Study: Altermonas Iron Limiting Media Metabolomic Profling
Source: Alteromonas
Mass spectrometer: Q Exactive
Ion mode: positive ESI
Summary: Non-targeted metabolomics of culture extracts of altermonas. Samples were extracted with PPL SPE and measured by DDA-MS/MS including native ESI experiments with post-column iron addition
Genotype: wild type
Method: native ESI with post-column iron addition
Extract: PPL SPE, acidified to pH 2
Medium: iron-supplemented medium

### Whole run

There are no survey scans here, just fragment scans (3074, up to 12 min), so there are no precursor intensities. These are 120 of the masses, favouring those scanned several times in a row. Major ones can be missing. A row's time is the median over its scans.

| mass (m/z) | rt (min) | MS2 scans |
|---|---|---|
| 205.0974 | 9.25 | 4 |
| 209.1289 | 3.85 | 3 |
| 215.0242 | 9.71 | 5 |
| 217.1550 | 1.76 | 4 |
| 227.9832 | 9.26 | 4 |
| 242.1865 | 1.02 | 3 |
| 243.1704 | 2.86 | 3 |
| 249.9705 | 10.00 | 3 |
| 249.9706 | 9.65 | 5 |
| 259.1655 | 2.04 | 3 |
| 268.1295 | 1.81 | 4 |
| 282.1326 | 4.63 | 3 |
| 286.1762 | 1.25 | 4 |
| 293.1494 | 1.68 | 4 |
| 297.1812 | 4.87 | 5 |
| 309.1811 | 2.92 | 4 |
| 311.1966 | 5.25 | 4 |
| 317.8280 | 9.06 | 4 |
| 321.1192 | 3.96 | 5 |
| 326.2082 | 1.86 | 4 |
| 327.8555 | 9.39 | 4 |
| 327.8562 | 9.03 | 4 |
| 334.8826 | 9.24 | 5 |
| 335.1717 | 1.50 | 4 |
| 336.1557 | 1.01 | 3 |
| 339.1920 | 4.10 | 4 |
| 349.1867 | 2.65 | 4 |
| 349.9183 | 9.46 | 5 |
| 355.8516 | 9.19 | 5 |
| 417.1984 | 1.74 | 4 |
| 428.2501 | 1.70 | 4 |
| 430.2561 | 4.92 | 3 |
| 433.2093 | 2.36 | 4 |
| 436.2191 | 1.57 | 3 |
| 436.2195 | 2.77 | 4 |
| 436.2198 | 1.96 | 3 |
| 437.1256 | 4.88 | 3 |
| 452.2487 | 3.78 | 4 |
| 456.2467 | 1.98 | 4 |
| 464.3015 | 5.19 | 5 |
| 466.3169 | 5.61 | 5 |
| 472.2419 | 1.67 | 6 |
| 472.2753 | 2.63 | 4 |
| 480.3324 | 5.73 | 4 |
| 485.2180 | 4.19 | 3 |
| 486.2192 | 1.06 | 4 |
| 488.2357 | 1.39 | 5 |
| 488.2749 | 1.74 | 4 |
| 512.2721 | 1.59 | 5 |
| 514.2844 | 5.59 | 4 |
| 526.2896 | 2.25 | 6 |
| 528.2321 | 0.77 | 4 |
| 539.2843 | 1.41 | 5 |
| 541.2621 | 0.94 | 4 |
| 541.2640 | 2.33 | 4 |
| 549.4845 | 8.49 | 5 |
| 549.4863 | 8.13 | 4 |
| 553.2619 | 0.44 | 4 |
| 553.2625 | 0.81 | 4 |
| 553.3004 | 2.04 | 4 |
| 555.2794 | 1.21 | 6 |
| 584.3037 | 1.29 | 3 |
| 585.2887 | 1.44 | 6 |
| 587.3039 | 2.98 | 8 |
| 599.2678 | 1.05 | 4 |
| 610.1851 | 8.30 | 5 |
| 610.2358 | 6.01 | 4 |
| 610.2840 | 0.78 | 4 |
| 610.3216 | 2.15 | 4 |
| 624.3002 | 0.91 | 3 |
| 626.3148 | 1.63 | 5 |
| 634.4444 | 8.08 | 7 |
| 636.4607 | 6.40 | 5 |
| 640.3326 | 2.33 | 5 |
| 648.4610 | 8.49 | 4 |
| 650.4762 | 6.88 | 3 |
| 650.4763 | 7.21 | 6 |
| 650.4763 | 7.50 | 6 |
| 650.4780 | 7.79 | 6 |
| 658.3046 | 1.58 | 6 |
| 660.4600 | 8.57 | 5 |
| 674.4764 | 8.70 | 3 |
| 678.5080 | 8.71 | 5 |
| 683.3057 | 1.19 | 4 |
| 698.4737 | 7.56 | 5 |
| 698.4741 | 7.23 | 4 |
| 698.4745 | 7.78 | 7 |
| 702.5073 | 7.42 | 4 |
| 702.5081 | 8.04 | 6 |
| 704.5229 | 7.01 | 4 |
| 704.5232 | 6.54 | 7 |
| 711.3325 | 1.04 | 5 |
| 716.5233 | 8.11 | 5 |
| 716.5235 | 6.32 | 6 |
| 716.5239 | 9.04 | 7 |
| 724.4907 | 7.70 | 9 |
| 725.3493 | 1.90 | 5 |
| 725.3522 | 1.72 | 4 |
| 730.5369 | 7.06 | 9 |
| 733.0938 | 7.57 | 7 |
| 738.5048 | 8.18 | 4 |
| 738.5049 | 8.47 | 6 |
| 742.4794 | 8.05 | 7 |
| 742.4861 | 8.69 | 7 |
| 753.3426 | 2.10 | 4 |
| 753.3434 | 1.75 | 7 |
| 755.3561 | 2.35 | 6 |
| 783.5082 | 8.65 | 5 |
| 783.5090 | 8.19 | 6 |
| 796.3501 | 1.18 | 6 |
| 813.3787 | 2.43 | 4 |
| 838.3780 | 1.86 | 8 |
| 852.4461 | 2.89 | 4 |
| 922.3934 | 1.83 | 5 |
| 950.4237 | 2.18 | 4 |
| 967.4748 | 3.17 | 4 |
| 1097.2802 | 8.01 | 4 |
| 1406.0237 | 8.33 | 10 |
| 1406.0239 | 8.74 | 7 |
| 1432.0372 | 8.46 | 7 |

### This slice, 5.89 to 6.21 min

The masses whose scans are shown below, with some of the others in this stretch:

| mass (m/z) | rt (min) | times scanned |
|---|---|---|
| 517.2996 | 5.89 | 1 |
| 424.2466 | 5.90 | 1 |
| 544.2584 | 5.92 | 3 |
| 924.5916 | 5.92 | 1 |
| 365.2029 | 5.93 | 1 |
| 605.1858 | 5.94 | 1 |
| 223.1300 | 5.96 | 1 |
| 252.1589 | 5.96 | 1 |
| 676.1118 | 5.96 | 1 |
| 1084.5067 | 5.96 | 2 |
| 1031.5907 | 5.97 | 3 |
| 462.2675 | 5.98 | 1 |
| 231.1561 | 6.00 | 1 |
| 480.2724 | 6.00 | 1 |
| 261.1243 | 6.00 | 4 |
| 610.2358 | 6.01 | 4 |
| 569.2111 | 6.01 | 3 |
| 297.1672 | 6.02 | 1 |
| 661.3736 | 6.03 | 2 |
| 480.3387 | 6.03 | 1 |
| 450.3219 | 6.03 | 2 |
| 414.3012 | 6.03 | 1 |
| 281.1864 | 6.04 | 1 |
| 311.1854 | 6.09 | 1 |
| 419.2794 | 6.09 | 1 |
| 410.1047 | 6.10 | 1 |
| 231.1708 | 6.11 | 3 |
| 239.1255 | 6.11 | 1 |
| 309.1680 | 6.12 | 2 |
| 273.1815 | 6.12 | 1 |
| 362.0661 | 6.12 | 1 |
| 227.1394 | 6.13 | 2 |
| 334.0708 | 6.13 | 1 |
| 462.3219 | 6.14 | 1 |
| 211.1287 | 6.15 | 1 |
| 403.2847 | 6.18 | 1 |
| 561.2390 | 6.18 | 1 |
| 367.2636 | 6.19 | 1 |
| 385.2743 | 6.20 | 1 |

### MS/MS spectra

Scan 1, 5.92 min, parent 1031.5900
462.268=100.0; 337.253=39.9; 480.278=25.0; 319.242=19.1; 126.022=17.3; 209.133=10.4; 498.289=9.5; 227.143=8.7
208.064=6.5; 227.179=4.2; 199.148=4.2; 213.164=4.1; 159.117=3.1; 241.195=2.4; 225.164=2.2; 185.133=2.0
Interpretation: The ion is C52H91N2O14S2+. Confidence 1.00. Likely class: Steroids and steroid derivatives.
Fragment ions: m/z 126.022 C2H8NO3S+; m/z 199.148 C15H19+; m/z 208.064 C7H14NO4S+; m/z 213.164 C16H21+; m/z 227.143 C16H19O+; m/z 462.268 C26H40NO4S+

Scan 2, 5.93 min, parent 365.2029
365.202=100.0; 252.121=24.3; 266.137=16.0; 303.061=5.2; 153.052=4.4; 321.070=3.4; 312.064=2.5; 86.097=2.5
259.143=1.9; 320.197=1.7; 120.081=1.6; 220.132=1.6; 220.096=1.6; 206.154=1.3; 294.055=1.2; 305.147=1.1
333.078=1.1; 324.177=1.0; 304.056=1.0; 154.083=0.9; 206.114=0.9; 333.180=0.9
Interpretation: Low-mass fragments fit 120.081 C8H10N+, 86.097 C5H12N+. Formula: undetermined. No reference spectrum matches.

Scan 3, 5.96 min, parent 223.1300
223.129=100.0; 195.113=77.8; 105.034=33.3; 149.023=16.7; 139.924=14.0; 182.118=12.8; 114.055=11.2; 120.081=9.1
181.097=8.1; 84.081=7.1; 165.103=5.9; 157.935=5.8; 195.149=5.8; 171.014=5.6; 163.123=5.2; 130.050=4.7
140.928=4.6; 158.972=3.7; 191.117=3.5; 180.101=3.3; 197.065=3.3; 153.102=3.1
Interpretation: Low-mass fragments fit 165.103 C9H13N2O+, 163.123 C10H15N2+, 84.081 C5H10N+. Formula: undetermined. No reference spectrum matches.

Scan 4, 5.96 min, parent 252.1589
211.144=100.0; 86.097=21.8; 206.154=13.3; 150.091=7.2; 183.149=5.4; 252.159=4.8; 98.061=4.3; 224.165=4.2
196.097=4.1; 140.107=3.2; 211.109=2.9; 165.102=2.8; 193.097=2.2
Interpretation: Best ion formula, uncertain: C14H22NO3+. A better scan would help confirm this. Some main peaks are unassigned, so the spectrum may be mixed.

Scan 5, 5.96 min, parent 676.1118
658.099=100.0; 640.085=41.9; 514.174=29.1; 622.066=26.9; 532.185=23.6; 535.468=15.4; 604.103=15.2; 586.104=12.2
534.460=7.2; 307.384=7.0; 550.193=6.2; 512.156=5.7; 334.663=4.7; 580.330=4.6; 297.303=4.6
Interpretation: Mass differences fit H2O to 658.099. Formula: undetermined. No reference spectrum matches.

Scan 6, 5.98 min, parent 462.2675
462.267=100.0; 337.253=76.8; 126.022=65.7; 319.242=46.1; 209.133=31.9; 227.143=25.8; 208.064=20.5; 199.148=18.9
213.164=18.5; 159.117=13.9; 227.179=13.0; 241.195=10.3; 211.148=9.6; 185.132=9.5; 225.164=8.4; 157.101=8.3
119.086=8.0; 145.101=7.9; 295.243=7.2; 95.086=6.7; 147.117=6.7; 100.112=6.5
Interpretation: Best ion formula, uncertain: C26H40NO4S+. May be an in-source fragment. Confidence 0.64.
Fragment ions: m/z 95.086 C7H11+; m/z 100.112 C6H14N+; m/z 119.086 C9H11+; m/z 126.022 C2H8NO3S+; m/z 145.101 C11H13+; m/z 147.117 C11H15+; m/z 157.101 C12H13+; m/z 159.117 C12H15+; m/z 185.132 C14H17+; m/z 199.148 C15H19+; m/z 208.064 C7H14NO4S+; m/z 209.133 C16H17+; m/z 211.148 C16H19+; m/z 213.164 C16H21+; m/z 225.164 C17H21+; m/z 227.143 C16H19O+; m/z 227.179 C17H23+; m/z 241.195 C18H25+; m/z 295.243 C22H31+; m/z 319.242 C24H31+; m/z 337.253 C24H33O+; m/z 462.267 C26H40NO4S+ (precursor)

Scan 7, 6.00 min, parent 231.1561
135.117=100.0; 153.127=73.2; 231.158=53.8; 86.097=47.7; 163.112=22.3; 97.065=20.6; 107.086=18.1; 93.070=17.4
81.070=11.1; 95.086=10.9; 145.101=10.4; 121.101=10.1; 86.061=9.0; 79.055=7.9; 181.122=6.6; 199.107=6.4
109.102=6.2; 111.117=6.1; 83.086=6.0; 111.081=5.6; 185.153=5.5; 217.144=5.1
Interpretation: Formula: undetermined. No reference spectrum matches.

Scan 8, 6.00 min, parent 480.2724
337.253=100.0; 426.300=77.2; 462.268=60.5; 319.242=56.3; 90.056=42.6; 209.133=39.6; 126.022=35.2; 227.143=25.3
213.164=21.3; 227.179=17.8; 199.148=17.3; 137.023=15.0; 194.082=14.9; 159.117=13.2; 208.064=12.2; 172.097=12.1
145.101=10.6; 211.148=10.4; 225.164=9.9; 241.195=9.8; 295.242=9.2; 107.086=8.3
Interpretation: Low-mass fragments fit 172.097 C8H14NO3+, 159.117 C12H15+, 145.101 C11H13+, 107.086 C8H11+, 90.056 C3H8NO2+. Formula: undetermined. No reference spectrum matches.

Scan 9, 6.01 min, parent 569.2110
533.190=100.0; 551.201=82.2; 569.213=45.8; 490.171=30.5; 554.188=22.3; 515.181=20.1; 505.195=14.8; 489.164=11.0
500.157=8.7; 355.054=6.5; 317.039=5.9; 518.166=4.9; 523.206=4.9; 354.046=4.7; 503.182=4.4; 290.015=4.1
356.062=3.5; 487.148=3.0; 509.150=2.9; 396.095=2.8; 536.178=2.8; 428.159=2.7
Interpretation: Mass differences fit H2O to 551.201, 2 H2O to 533.190, 3 H2O to 515.181, CH2O2 + H2O to 505.195. Tentative formulas, best first: C27H34N2NaO10+, score 0.70. Top candidate: [M+Na]+ of C27H34N2O10. Assuming C27H34N2NaO10+: fragments: 551.201 C27H32N2NaO9+, 523.206 C26H32N2NaO8+, 505.195 C26H30N2NaO7+, 500.157 C25H26NO10+, 490.171 C24H28NO10+, 355.054 C15H12N2NaO7+, 354.046 C14H12NO10+, 317.039 C12H10N2NaO7+, 290.015 C9H8NO10+. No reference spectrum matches.

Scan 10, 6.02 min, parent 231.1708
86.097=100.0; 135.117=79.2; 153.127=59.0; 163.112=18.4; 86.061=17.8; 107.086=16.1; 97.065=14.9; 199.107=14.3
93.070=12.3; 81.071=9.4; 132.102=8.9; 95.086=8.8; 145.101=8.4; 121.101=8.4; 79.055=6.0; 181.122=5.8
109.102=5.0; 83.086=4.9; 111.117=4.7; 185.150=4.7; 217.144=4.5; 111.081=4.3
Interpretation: [M+H]+ of C11H22N2O3; a weak lead is H-Ile-Val-OH, CCC(C)C(N)C(=O)NC(C(=O)O)C(C)C or something close to it. Confidence 0.51. Likely class: Carboxylic acids and derivatives. A better scan would help confirm this.
Candidates for C11H22N2O3 [M+H]+, with the chance of each: H-Ile-Val-OH, CCC(C)C(N)C(=O)NC(C(=O)O)C(C)C, p=0.42; Leucylvaline, CC(C)CC(N)C(=O)NC(C(=O)O)C(C)C, p=0.05; not listed, p=0.53
Fragment ions: m/z 79.055 C6H7+; m/z 81.071 C6H9+; m/z 83.086 C6H11+; m/z 86.061 C4H8NO+; m/z 86.097 C5H12N+; m/z 93.070 C7H9+; m/z 95.086 C7H11+; m/z 97.065 C6H9O+; m/z 107.086 C8H11+; m/z 109.102 C8H13+; m/z 111.081 C7H11O+; m/z 111.117 C8H15+; m/z 121.101 C9H13+; m/z 132.102 C6H14NO2+ loss of C5H9NO; m/z 135.117 C10H15+; m/z 153.127 C10H17O+ loss of CH6N2O2

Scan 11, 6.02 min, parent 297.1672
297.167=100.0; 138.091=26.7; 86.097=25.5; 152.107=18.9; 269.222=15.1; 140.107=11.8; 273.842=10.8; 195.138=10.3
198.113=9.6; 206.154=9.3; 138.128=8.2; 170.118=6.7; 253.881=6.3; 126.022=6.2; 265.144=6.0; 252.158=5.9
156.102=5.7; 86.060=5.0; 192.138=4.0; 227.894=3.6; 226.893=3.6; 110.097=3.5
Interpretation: Low-mass fragments fit 152.107 C9H14NO+, 140.107 C8H14NO+, 138.128 C9H16N+, 138.091 C8H12NO+, 110.097 C7H12N+, 86.097 C5H12N+, 86.060 C4H8NO+. Often a marker: 86.097 (leucine or isoleucine immonium); isomers are possible. Formula: undetermined. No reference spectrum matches.

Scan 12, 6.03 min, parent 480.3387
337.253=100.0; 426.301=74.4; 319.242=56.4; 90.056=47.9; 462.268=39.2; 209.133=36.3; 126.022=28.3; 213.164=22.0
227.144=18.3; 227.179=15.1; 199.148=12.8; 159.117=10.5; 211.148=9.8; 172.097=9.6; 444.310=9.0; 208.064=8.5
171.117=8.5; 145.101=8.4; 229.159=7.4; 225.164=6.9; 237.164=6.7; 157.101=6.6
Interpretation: Low-mass fragments fit 172.097 C8H14NO3+, 171.117 C13H15+, 159.117 C12H15+, 157.101 C12H13+, 145.101 C11H13+, 90.056 C3H8NO2+. Formula: undetermined. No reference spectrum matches.

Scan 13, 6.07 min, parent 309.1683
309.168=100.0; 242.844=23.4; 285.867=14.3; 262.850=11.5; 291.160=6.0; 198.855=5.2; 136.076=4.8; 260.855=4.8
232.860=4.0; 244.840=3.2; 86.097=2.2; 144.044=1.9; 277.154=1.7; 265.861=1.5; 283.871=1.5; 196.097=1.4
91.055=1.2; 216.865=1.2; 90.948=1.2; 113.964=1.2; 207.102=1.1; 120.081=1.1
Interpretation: Best ion formula, uncertain: C15H26NaO5+. This spectrum alone may not be enough to confirm it.

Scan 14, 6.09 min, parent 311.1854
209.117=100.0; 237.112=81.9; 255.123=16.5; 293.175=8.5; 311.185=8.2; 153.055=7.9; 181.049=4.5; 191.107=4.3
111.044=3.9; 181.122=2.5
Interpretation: Likely formula C17H26O5 ([M+H]+, ion C17H27O5+). Confidence 0.83.
Fragment ions: m/z 153.055 C8H9O3+; m/z 181.049 C9H9O4+; m/z 191.107 C12H15O2+; m/z 209.117 C12H17O3+; m/z 237.112 C13H17O4+ loss of C4H10O; m/z 255.123 C13H19O5+ loss of C4H8; m/z 293.175 C17H25O4+ loss of H2O; m/z 311.185 C17H27O5+ (precursor)

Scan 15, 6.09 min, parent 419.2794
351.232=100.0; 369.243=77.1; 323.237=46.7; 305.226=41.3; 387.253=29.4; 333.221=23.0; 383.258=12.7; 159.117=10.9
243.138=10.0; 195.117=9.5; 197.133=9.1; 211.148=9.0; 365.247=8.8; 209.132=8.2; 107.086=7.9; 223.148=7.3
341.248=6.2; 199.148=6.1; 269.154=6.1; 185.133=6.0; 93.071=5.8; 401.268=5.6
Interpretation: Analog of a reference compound (CC(C)C(C)OC(=O)CCC(C)C1CCC2C3C(=O)CC4CC(O)CCC4(C)C3CC(=O)C12C); mass difference -56.0626, -C4H8. Ion C25H39O5+, neutral C25H38O5.
Fragment ions: m/z 107.086 C8H11+; m/z 159.117 C12H15+; m/z 185.133 C14H17+; m/z 195.117 C15H15+; m/z 197.133 C15H17+; m/z 199.148 C15H19+; m/z 209.132 C16H17+; m/z 211.148 C16H19+; m/z 223.148 C17H19+; m/z 243.138 C16H19O2+; m/z 305.226 C23H29+; m/z 323.237 C23H31O+; m/z 333.221 C24H29O+; m/z 341.248 C23H33O2+ loss of C2H6O3; m/z 351.232 C24H31O2+; m/z 365.247 C25H33O2+ loss of 3 H2O; m/z 369.243 C24H33O3+; m/z 383.258 C25H35O3+ loss of 2 H2O; m/z 387.253 C24H35O4+ loss of CH4O; m/z 401.268 C25H37O4+ loss of H2O

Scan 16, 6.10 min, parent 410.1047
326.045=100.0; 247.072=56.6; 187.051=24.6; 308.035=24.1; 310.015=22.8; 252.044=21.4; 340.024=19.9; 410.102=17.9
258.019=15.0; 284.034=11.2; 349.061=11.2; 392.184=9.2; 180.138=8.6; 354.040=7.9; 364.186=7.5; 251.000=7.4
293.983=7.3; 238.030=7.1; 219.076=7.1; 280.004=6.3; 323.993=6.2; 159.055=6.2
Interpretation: Reads as iron adduct ion (FeC18H26O7+). Confidence 0.74.

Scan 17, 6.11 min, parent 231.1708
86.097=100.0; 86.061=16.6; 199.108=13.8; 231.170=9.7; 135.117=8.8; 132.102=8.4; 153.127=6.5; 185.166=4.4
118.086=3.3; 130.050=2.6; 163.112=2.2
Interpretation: Likely formula C11H22N2O3 ([M+H]+, ion C11H23N2O3+). Confidence 0.99. Likely class: Carboxylic acids and derivatives.
Fragment ions: m/z 86.061 C4H8NO+; m/z 86.097 C5H12N+; m/z 132.102 C6H14NO2+ loss of C5H9NO; m/z 135.117 C10H15+; m/z 153.127 C10H17O+ loss of CH6N2O2; m/z 185.166 C10H21N2O+ loss of CH2O2; m/z 231.170 C11H23N2O3+ (precursor)

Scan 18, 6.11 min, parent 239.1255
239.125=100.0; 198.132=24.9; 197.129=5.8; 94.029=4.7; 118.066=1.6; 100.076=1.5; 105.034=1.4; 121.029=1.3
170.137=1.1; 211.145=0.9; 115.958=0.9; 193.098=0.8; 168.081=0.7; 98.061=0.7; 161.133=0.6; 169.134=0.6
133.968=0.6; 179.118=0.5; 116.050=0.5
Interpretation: The ion is C11H20NaO4+. This ion alone may not settle the call.

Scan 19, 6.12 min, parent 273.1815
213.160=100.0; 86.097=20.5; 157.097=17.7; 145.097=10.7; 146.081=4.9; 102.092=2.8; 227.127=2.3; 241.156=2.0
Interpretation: Likely formula C13H24N2O4 ([M+H]+, ion C13H25N2O4+). Confidence 0.92. Likely class: Carboxylic acids and derivatives.
Candidates for C13H24N2O4 [M+H]+, with the chance of each: COC(=O)C(CC(C)C)NC(=O)C(CC(C)C)=NO, p=0.40; not listed, p=0.60
Fragment ions: m/z 86.097 C5H12N+; m/z 145.097 C6H13N2O2+; m/z 146.081 C6H12NO3+; m/z 157.097 C7H13N2O2+; m/z 213.160 C11H21N2O2+ loss of C2H4O2

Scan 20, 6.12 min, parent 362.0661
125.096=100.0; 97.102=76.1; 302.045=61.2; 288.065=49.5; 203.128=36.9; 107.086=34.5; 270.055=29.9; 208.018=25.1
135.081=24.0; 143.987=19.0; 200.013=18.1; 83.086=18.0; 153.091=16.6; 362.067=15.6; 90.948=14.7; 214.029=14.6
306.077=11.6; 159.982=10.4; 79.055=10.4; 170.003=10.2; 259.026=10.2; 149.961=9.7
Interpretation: Reads as iron adduct ion (FeC13H22O8+). Confidence 0.52.

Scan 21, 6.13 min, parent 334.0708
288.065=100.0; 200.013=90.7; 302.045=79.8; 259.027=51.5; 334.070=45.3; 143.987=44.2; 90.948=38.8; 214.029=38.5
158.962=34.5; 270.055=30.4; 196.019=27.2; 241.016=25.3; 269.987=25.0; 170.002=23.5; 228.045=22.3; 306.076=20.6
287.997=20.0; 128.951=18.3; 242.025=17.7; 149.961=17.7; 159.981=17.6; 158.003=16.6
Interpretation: Reads as iron adduct ion (FeC12H22O7+). Confidence 0.83.

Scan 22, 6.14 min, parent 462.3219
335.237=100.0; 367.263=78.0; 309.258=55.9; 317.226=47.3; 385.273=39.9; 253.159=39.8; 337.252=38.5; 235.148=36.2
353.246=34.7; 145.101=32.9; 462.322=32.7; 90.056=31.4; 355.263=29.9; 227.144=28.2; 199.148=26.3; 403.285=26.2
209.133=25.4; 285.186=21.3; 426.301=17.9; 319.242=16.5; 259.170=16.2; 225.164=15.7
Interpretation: Best ion formula, uncertain: C27H44NO5+. Confidence 0.87. Likely class: Steroids and steroid derivatives.
Fragment ions: m/z 90.056 C3H8NO2+; m/z 145.101 C11H13+; m/z 199.148 C15H19+; m/z 209.133 C16H17+; m/z 225.164 C17H21+; m/z 227.144 C16H19O+; m/z 235.148 C18H19+; m/z 253.159 C18H21O+; m/z 259.170 C17H23O2+; m/z 285.186 C19H25O2+; m/z 309.258 C23H33+; m/z 317.226 C24H29+; m/z 319.242 C24H31+; m/z 335.237 C24H31O+; m/z 337.252 C24H33O+; m/z 353.246 C24H33O2+; m/z 355.263 C24H35O2+; m/z 367.263 C25H35O2+; m/z 385.273 C25H37O3+ loss of C2H7NO2; m/z 403.285 C25H39O4+ loss of C2H5NO; m/z 426.301 C27H40NO3+ loss of 2 H2O; m/z 462.322 C27H44NO5+ (precursor)

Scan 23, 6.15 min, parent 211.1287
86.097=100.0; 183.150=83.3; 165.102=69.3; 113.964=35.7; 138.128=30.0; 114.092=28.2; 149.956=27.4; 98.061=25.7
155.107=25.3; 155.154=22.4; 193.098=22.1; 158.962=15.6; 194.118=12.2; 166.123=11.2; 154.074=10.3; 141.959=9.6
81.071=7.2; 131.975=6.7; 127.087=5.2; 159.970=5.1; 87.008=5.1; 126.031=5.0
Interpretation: Low-mass fragments fit 86.097 C5H12N+, 81.071 C6H9+. Often a marker: 86.097 (leucine or isoleucine immonium); isomers are possible. Formula: undetermined. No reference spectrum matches.

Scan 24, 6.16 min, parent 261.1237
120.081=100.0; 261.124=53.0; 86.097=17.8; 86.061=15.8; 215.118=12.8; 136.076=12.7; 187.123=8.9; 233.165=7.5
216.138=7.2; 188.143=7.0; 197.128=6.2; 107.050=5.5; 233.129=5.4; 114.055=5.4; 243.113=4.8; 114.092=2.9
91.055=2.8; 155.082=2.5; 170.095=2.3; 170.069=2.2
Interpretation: The ion is C14H17N2O3+. Confidence 1.00. Likely class: Carboxylic acids and derivatives.
Fragment ions: m/z 86.061 C4H8NO+; m/z 86.097 C5H12N+; m/z 107.050 C7H7O+; m/z 114.055 C5H8NO2+; m/z 120.081 C8H10N+; m/z 136.076 C8H10NO+; m/z 187.123 C12H15N2+ loss of C2H2O3; m/z 215.118 C13H15N2O+ loss of CH2O2; m/z 233.129 C13H17N2O2+ loss of CO; m/z 243.113 C14H15N2O2+ loss of H2O; m/z 261.124 C14H17N2O3+ (precursor)

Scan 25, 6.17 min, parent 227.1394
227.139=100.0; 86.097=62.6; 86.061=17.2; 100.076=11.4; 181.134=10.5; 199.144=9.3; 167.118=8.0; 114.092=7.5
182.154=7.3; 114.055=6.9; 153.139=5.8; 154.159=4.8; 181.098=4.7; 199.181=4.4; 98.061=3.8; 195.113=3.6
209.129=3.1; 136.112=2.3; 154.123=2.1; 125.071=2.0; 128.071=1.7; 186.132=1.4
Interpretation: The ion is C11H19N2O3+. Confidence 1.00. Likely class: Carboxylic acids and derivatives.
Fragment ions: m/z 86.061 C4H8NO+; m/z 86.097 C5H12N+; m/z 98.061 C5H8NO+; m/z 100.076 C5H10NO+; m/z 114.055 C5H8NO2+; m/z 114.092 C6H12NO+; m/z 153.139 C9H17N2+ loss of C2H2O3; m/z 167.118 C9H15N2O+ loss of C2H4O2; m/z 181.098 C9H13N2O2+ loss of C2H6O; m/z 181.134 C10H17N2O+ loss of CH2O2; m/z 195.113 C10H15N2O2+ loss of CH4O; m/z 199.144 C10H19N2O2+ loss of CO; m/z 209.129 C11H17N2O2+ loss of H2O; m/z 227.139 C11H19N2O3+ (precursor)

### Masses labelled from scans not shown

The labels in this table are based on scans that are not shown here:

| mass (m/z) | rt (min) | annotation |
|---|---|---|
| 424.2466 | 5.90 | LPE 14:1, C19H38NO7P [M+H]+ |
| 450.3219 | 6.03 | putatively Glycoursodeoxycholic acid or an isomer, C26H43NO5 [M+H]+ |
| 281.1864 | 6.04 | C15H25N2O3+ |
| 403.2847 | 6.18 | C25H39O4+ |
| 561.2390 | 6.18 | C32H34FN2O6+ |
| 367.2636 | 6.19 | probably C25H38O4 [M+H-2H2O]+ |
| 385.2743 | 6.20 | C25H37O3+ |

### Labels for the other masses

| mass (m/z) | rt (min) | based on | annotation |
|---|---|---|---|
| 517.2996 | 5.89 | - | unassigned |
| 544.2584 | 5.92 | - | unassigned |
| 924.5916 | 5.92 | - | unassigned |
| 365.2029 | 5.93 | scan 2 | unassigned |
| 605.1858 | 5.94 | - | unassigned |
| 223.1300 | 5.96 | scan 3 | unassigned |
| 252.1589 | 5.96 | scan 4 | tentatively C14H22NO3+ (the spectrum may be mixed) |
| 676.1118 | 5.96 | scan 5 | unassigned |
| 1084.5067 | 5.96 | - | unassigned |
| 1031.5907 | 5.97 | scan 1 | C52H91N2O14S2+ |
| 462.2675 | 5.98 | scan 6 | tentatively C26H40NO4S+ |
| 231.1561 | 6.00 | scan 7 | unassigned |
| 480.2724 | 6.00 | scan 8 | unassigned |
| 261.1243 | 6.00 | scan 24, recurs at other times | C14H17N2O3+ (perhaps background, or a peak's tail) |
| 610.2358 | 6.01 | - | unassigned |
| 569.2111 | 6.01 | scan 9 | unassigned |
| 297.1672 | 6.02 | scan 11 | unassigned |
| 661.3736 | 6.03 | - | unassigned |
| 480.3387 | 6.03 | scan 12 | unassigned |
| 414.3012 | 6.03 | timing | probably [M+H-2H2O]+ of the molecule that gives 450.3219 (putatively Glycoursodeoxycholic acid or an isomer) |
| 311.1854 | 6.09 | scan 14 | probably C17H26O5 [M+H]+ |
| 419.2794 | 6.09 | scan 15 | C25H39O5+ |
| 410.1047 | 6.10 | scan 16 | probably an iron adduct ion |
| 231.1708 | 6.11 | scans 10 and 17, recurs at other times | tentatively H-Ile-Val-OH or an isomer, C11H22N2O3 [M+H]+ (perhaps background, or a peak's tail) |
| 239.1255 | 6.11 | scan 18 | probably C11H20NaO4+ |
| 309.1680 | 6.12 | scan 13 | tentatively C15H26NaO5+ |
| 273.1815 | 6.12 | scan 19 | probably C13H24N2O4 [M+H]+ |
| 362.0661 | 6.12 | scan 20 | probably an iron adduct ion |
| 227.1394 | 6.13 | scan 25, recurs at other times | C11H19N2O3+ (perhaps background, or a peak's tail) |
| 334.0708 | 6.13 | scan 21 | probably an iron adduct ion |
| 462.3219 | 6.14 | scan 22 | tentatively C27H44NO5+ |
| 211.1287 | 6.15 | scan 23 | unassigned |

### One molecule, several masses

- At 6.03 min, 2 masses probably come from one molecule, putatively Glycoursodeoxycholic acid or an isomer (C26H43NO5): 450.3219 [M+H]+ and 414.3012 [M+H-2H2O]+.